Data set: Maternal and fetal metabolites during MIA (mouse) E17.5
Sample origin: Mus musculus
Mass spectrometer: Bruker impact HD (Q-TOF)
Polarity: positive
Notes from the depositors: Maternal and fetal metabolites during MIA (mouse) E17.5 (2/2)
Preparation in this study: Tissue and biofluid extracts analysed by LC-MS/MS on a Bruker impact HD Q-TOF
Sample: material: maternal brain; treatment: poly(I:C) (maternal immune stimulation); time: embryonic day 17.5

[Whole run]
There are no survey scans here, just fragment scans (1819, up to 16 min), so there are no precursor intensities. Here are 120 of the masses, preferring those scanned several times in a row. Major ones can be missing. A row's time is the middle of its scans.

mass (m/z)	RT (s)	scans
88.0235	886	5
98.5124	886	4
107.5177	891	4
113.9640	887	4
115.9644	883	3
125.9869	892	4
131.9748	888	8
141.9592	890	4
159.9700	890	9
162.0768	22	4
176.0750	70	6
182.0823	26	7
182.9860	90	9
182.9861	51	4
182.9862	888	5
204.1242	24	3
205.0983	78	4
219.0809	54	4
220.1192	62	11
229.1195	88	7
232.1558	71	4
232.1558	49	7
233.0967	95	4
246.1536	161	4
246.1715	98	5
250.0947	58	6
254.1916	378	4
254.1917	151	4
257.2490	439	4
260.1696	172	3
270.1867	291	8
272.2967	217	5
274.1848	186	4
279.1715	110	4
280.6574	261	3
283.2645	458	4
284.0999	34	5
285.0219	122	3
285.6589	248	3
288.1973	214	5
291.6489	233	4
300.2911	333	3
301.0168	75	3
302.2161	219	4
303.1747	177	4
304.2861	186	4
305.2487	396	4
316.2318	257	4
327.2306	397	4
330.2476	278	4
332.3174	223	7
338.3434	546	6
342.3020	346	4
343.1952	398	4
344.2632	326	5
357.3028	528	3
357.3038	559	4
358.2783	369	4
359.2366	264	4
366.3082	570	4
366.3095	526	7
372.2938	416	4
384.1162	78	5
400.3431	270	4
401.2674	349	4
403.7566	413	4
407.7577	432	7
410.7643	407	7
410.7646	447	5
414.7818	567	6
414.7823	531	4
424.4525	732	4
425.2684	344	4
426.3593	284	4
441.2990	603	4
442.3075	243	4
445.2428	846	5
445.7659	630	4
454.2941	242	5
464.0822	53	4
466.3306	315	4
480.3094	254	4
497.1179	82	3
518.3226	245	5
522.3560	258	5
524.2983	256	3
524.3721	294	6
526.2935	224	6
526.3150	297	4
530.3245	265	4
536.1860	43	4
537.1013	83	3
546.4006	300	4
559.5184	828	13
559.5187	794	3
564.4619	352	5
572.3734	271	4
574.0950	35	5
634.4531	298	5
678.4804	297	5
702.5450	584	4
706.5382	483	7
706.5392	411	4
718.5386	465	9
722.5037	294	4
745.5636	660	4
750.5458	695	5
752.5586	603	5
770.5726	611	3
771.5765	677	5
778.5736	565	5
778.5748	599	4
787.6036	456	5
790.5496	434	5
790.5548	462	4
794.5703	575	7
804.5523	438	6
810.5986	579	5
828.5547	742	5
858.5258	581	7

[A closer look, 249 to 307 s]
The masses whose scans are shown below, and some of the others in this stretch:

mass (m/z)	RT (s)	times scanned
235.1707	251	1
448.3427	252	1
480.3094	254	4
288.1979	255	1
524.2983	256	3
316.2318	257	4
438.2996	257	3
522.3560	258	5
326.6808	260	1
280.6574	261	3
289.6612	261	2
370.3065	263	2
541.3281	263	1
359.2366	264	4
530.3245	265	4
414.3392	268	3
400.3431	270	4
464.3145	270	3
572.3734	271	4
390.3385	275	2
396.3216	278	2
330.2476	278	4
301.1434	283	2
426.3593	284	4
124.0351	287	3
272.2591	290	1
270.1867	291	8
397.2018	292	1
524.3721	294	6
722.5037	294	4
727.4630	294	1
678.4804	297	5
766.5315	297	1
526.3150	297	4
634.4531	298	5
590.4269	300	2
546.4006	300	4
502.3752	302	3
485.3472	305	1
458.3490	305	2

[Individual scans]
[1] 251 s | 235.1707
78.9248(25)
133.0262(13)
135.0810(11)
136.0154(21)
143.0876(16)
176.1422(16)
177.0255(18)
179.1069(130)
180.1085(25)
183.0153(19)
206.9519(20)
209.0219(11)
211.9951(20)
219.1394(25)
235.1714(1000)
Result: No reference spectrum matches. Ranked ion formulas (unconfirmed): C15H23O2+ 0.21. Losses from the precursor: C4H8 to 179.1069. Small ions: 135.0810 C9H11O+.

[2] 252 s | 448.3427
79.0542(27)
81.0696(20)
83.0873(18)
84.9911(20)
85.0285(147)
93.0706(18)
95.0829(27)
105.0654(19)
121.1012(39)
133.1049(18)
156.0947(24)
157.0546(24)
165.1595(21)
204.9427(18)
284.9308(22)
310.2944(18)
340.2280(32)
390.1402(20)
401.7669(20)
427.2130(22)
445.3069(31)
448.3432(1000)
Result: Assigned ions: 121.1012 C9H13+, 85.0285 C4H5O2+, 84.9911 C3HO3+, 79.0542 C6H7+. The ion is C27H46NO4+.

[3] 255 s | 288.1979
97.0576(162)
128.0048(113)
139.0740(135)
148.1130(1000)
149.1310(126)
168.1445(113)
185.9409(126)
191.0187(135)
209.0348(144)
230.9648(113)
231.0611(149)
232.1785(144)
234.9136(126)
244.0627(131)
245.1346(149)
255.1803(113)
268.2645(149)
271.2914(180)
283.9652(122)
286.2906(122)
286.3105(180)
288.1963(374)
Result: Ion formula probably C18H26NO2+. This scan alone may not settle the call. Some main peaks are unassigned, so the spectrum may be mixed.

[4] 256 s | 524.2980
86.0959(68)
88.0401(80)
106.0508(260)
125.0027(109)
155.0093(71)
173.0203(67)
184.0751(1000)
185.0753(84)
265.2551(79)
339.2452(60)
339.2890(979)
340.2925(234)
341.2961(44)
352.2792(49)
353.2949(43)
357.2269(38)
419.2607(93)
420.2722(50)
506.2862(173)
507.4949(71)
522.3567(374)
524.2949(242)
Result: Fragments: 506.2862 C24H45NO8P+, 339.2890 C21H39O3+, 184.0751 C12H10NO+, 106.0508 C3H8NO3+. Ion C24H47NO9P+, likely [M+H]+ of C24H46NO9P; structure open.

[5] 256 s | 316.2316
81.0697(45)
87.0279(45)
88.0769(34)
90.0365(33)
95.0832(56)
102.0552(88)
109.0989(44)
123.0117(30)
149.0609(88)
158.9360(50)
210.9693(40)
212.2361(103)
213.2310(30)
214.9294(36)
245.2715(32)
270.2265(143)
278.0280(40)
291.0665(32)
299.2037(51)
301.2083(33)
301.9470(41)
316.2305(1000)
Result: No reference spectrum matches. Ranked ion formulas (unconfirmed): C17H34NO2S+ 0.22. Losses from the precursor: NH3 to 299.2037, CH2O2 to 270.2265. Small ions: 102.0552 C4H8NO2+, 88.0769 C4H10NO+, 81.0697 C6H9+.

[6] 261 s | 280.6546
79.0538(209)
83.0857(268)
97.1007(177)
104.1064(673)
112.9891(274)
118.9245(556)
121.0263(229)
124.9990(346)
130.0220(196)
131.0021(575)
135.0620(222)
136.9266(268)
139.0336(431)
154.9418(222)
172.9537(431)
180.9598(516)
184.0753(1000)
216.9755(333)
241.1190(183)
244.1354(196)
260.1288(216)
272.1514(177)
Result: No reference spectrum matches. No confident formula. Small ions: 79.0538 C6H7+.

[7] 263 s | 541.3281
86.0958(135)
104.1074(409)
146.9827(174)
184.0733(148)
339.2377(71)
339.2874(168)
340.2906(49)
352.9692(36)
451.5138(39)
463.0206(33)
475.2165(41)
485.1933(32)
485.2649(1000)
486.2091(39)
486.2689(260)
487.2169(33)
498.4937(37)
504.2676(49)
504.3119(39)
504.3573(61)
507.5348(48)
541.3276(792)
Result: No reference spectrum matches. No confident formula. Losses from the precursor: C4H8 to 485.2649. Small ions: 104.1074 C5H14NO+, 86.0958 C5H12N+. Possible markers: 104.1074 (choline).

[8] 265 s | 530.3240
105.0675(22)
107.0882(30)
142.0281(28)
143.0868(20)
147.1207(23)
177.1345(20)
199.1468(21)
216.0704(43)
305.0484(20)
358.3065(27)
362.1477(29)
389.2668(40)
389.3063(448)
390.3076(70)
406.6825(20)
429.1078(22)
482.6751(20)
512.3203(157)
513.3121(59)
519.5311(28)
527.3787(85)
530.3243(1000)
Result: Level 3: LPE 22:4 | C27H48NO7P | [M+H]+.

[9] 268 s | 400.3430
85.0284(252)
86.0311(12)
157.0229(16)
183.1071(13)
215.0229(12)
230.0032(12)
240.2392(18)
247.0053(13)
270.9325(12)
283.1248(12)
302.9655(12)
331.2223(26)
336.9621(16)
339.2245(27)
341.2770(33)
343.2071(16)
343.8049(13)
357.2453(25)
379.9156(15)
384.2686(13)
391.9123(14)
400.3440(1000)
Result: The ion is C23H46NO4+. Class: Fatty Acyls.

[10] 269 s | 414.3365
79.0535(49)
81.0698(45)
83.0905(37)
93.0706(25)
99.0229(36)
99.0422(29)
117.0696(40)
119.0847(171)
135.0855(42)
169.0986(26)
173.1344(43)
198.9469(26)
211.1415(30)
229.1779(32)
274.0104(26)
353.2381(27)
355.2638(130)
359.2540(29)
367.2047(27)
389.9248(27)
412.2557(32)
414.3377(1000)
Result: Peaks explained: 355.2638 C24H35O2+, 119.0847 C9H11+, 81.0698 C6H9+, 79.0535 C6H7+. Ion formula probably C27H44NO2+.

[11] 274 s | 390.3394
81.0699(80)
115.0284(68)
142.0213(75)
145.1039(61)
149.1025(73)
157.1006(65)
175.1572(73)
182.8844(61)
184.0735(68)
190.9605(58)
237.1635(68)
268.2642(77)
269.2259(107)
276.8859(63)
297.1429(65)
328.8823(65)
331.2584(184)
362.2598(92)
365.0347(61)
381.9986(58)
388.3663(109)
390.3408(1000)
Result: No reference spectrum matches. No confident formula. Small ions: 157.1006 C12H13+, 81.0699 C6H9+.

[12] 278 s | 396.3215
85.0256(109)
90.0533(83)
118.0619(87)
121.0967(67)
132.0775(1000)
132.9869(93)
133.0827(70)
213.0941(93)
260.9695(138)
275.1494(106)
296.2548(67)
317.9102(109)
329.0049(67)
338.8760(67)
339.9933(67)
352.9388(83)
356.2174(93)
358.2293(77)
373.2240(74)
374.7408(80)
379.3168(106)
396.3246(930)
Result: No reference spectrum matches. No confident formula. Small ions: 121.0967 C4H13N2O2+.

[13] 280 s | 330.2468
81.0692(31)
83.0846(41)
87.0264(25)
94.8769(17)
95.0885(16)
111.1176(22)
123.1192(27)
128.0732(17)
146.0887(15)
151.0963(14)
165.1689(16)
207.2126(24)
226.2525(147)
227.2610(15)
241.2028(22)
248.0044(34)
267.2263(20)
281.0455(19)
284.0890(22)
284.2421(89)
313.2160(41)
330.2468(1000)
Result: Fragment formulas: 284.2421 C17H34NS+, 226.2525 C15H32N+, 111.1176 C8H15+, 87.0264 C4H7S+, 83.0846 C6H11+, 81.0692 C6H9+. The ion is C18H36NO2S+.

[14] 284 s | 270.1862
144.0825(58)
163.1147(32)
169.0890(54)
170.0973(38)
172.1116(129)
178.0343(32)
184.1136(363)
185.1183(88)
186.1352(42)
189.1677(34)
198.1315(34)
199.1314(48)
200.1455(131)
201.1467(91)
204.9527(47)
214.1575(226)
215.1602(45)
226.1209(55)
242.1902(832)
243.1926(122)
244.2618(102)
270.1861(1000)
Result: Ion C18H24NO+, likely [M+H]+ of C18H23NO; structure open. This scan alone may not settle the call.

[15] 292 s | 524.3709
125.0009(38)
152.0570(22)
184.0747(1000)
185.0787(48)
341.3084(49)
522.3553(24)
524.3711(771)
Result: The ion is C26H55NO7P+. Class: Glycerophospholipids.

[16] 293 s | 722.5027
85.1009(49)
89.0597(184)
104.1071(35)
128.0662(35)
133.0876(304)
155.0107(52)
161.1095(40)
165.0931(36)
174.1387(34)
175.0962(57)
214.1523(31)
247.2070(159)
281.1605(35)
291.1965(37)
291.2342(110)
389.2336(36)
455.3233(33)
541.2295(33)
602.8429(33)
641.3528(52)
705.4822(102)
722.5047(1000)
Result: Peaks explained: 705.4822 C37H69O12+, 247.2070 C17H27O+, 175.0962 C8H15O4+, 89.0597 C4H9O2+. Ion formula probably C37H72NO12+.

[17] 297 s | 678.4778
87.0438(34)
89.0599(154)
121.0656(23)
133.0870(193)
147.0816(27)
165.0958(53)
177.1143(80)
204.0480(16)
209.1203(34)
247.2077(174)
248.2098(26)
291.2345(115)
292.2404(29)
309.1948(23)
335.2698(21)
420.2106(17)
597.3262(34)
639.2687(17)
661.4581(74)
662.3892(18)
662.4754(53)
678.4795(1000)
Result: Ion formula probably C35H68NO11+. This scan alone may not settle the call.

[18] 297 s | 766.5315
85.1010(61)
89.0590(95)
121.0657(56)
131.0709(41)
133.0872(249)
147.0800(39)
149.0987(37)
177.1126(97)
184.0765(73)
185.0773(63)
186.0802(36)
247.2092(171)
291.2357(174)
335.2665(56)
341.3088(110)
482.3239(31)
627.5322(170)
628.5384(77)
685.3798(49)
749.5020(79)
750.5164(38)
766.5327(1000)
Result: Fragment formulas: 749.5020 C39H73O13+, 184.0765 C12H10NO+, 177.1126 C8H17O4+, 121.0657 C8H9O+, 89.0590 C4H9O2+, 85.1010 C6H13+. Ion formula probably C39H76NO13+.

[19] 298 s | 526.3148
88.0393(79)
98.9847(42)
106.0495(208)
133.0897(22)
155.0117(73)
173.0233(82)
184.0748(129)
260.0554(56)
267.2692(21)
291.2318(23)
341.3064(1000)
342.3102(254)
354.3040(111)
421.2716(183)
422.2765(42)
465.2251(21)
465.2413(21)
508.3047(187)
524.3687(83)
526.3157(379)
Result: Assigned ions: 421.2716 C21H42O6P+, 341.3064 C21H41O3+, 267.2692 C18H35O+, 184.0748 C12H10NO+, 106.0495 C3H8NO3+, 98.9847 H4O4P+. C24H48NO9P, [M+H]+: LPS 18:0 or an isomer (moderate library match).

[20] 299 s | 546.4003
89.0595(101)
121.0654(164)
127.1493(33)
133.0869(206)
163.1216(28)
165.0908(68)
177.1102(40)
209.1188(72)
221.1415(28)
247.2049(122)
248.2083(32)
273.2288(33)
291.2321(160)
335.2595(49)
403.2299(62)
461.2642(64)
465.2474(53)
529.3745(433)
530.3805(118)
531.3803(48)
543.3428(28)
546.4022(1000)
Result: Fragments: 529.3745 C29H53O8+, 121.0654 C8H9O+. Tentatively CCCCCCCCCc1ccc(OCCOCCOCCOCCOCCOCCOCCO)cc1 or a related isomer (C29H52O8, [M+NH4]+).
Ranked candidates for C29H52O8 [M+NH4]+: 40% CCCCCCCCCc1ccc(OCCOCCOCCOCCOCCOCCOCCO)cc1 | 29% CCCCCCC(C)(C)c1ccc(OCCOCCOCCOCCOCCOCCOCCO)cc1 | 3% CCC(C)CCC(CC)c1ccc(OCCOCCOCCOCCOCCOCCOCCO)cc1 | 28% other

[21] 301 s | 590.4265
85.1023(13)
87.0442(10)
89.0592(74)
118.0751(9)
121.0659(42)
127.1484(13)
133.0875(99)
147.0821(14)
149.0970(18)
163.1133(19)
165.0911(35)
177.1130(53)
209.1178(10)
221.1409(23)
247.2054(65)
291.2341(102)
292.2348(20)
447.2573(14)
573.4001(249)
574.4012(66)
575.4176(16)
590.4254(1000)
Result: Peaks explained: 573.4001 C31H57O9+, 247.2054 C17H27O+, 121.0659 C8H9O+. Ion formula probably C31H60NO9+.

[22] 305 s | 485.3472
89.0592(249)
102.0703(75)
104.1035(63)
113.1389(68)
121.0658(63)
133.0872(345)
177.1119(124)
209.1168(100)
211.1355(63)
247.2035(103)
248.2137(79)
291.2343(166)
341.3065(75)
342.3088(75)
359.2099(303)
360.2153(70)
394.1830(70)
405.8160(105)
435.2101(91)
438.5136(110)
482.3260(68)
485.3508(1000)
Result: Ion formula probably C27H49O7+. This scan alone may not settle the call.

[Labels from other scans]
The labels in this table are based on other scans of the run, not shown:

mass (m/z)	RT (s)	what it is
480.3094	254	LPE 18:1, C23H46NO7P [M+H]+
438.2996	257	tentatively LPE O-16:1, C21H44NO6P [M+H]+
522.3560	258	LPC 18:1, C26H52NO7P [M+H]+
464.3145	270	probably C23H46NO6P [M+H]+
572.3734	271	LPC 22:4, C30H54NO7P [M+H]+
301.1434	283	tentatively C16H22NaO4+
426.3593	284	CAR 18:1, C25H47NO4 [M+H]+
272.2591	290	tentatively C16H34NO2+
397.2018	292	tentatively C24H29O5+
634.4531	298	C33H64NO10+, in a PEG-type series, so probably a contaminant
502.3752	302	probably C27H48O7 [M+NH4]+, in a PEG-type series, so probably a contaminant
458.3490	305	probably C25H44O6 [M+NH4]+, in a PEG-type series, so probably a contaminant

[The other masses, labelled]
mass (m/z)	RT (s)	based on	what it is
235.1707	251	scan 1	unassigned
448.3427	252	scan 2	probably C27H46NO4+
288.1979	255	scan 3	tentatively C18H26NO2+ (the spectrum may be mixed)
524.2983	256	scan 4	probably C24H46NO9P [M+H]+
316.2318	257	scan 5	unassigned
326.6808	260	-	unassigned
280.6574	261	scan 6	unassigned
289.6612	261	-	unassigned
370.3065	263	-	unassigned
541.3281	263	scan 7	unassigned
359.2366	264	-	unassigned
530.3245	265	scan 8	LPE 22:4, C27H48NO7P [M+H]+
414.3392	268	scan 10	tentatively C27H44NO2+
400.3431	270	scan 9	C23H46NO4+
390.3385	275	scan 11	unassigned
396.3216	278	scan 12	unassigned
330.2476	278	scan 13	C18H36NO2S+
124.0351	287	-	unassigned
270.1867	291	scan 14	probably C18H23NO [M+H]+
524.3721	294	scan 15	C26H55NO7P+
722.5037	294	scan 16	tentatively C37H72NO12+, in a PEG-type series, so probably a contaminant
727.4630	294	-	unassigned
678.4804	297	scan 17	tentatively C35H68NO11+, in a PEG-type series, so probably a contaminant
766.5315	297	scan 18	tentatively C39H76NO13+, in a PEG-type series, so probably a contaminant
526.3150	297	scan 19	tentatively LPS 18:0 or an isomer, C24H48NO9P [M+H]+
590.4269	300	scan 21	tentatively C31H60NO9+, in a PEG-type series, so probably a contaminant
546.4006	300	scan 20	tentatively CCCCCCCCCc1ccc(OCCOCCOCCOCCOCCOCCOCCO)cc1 or an isomer, C29H52O8 [M+NH4]+, usually a lab contaminant
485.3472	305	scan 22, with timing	probably [M+H]+ of the molecule that gives 502.3752 (C27H48O7), in a PEG-type series, so probably a contaminant

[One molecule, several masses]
- At 302 s, 2 masses probably come from one molecule, C27H48O7, in a PEG-type series, so probably a contaminant: 502.3752 [M+NH4]+ and 485.3472 [M+H]+.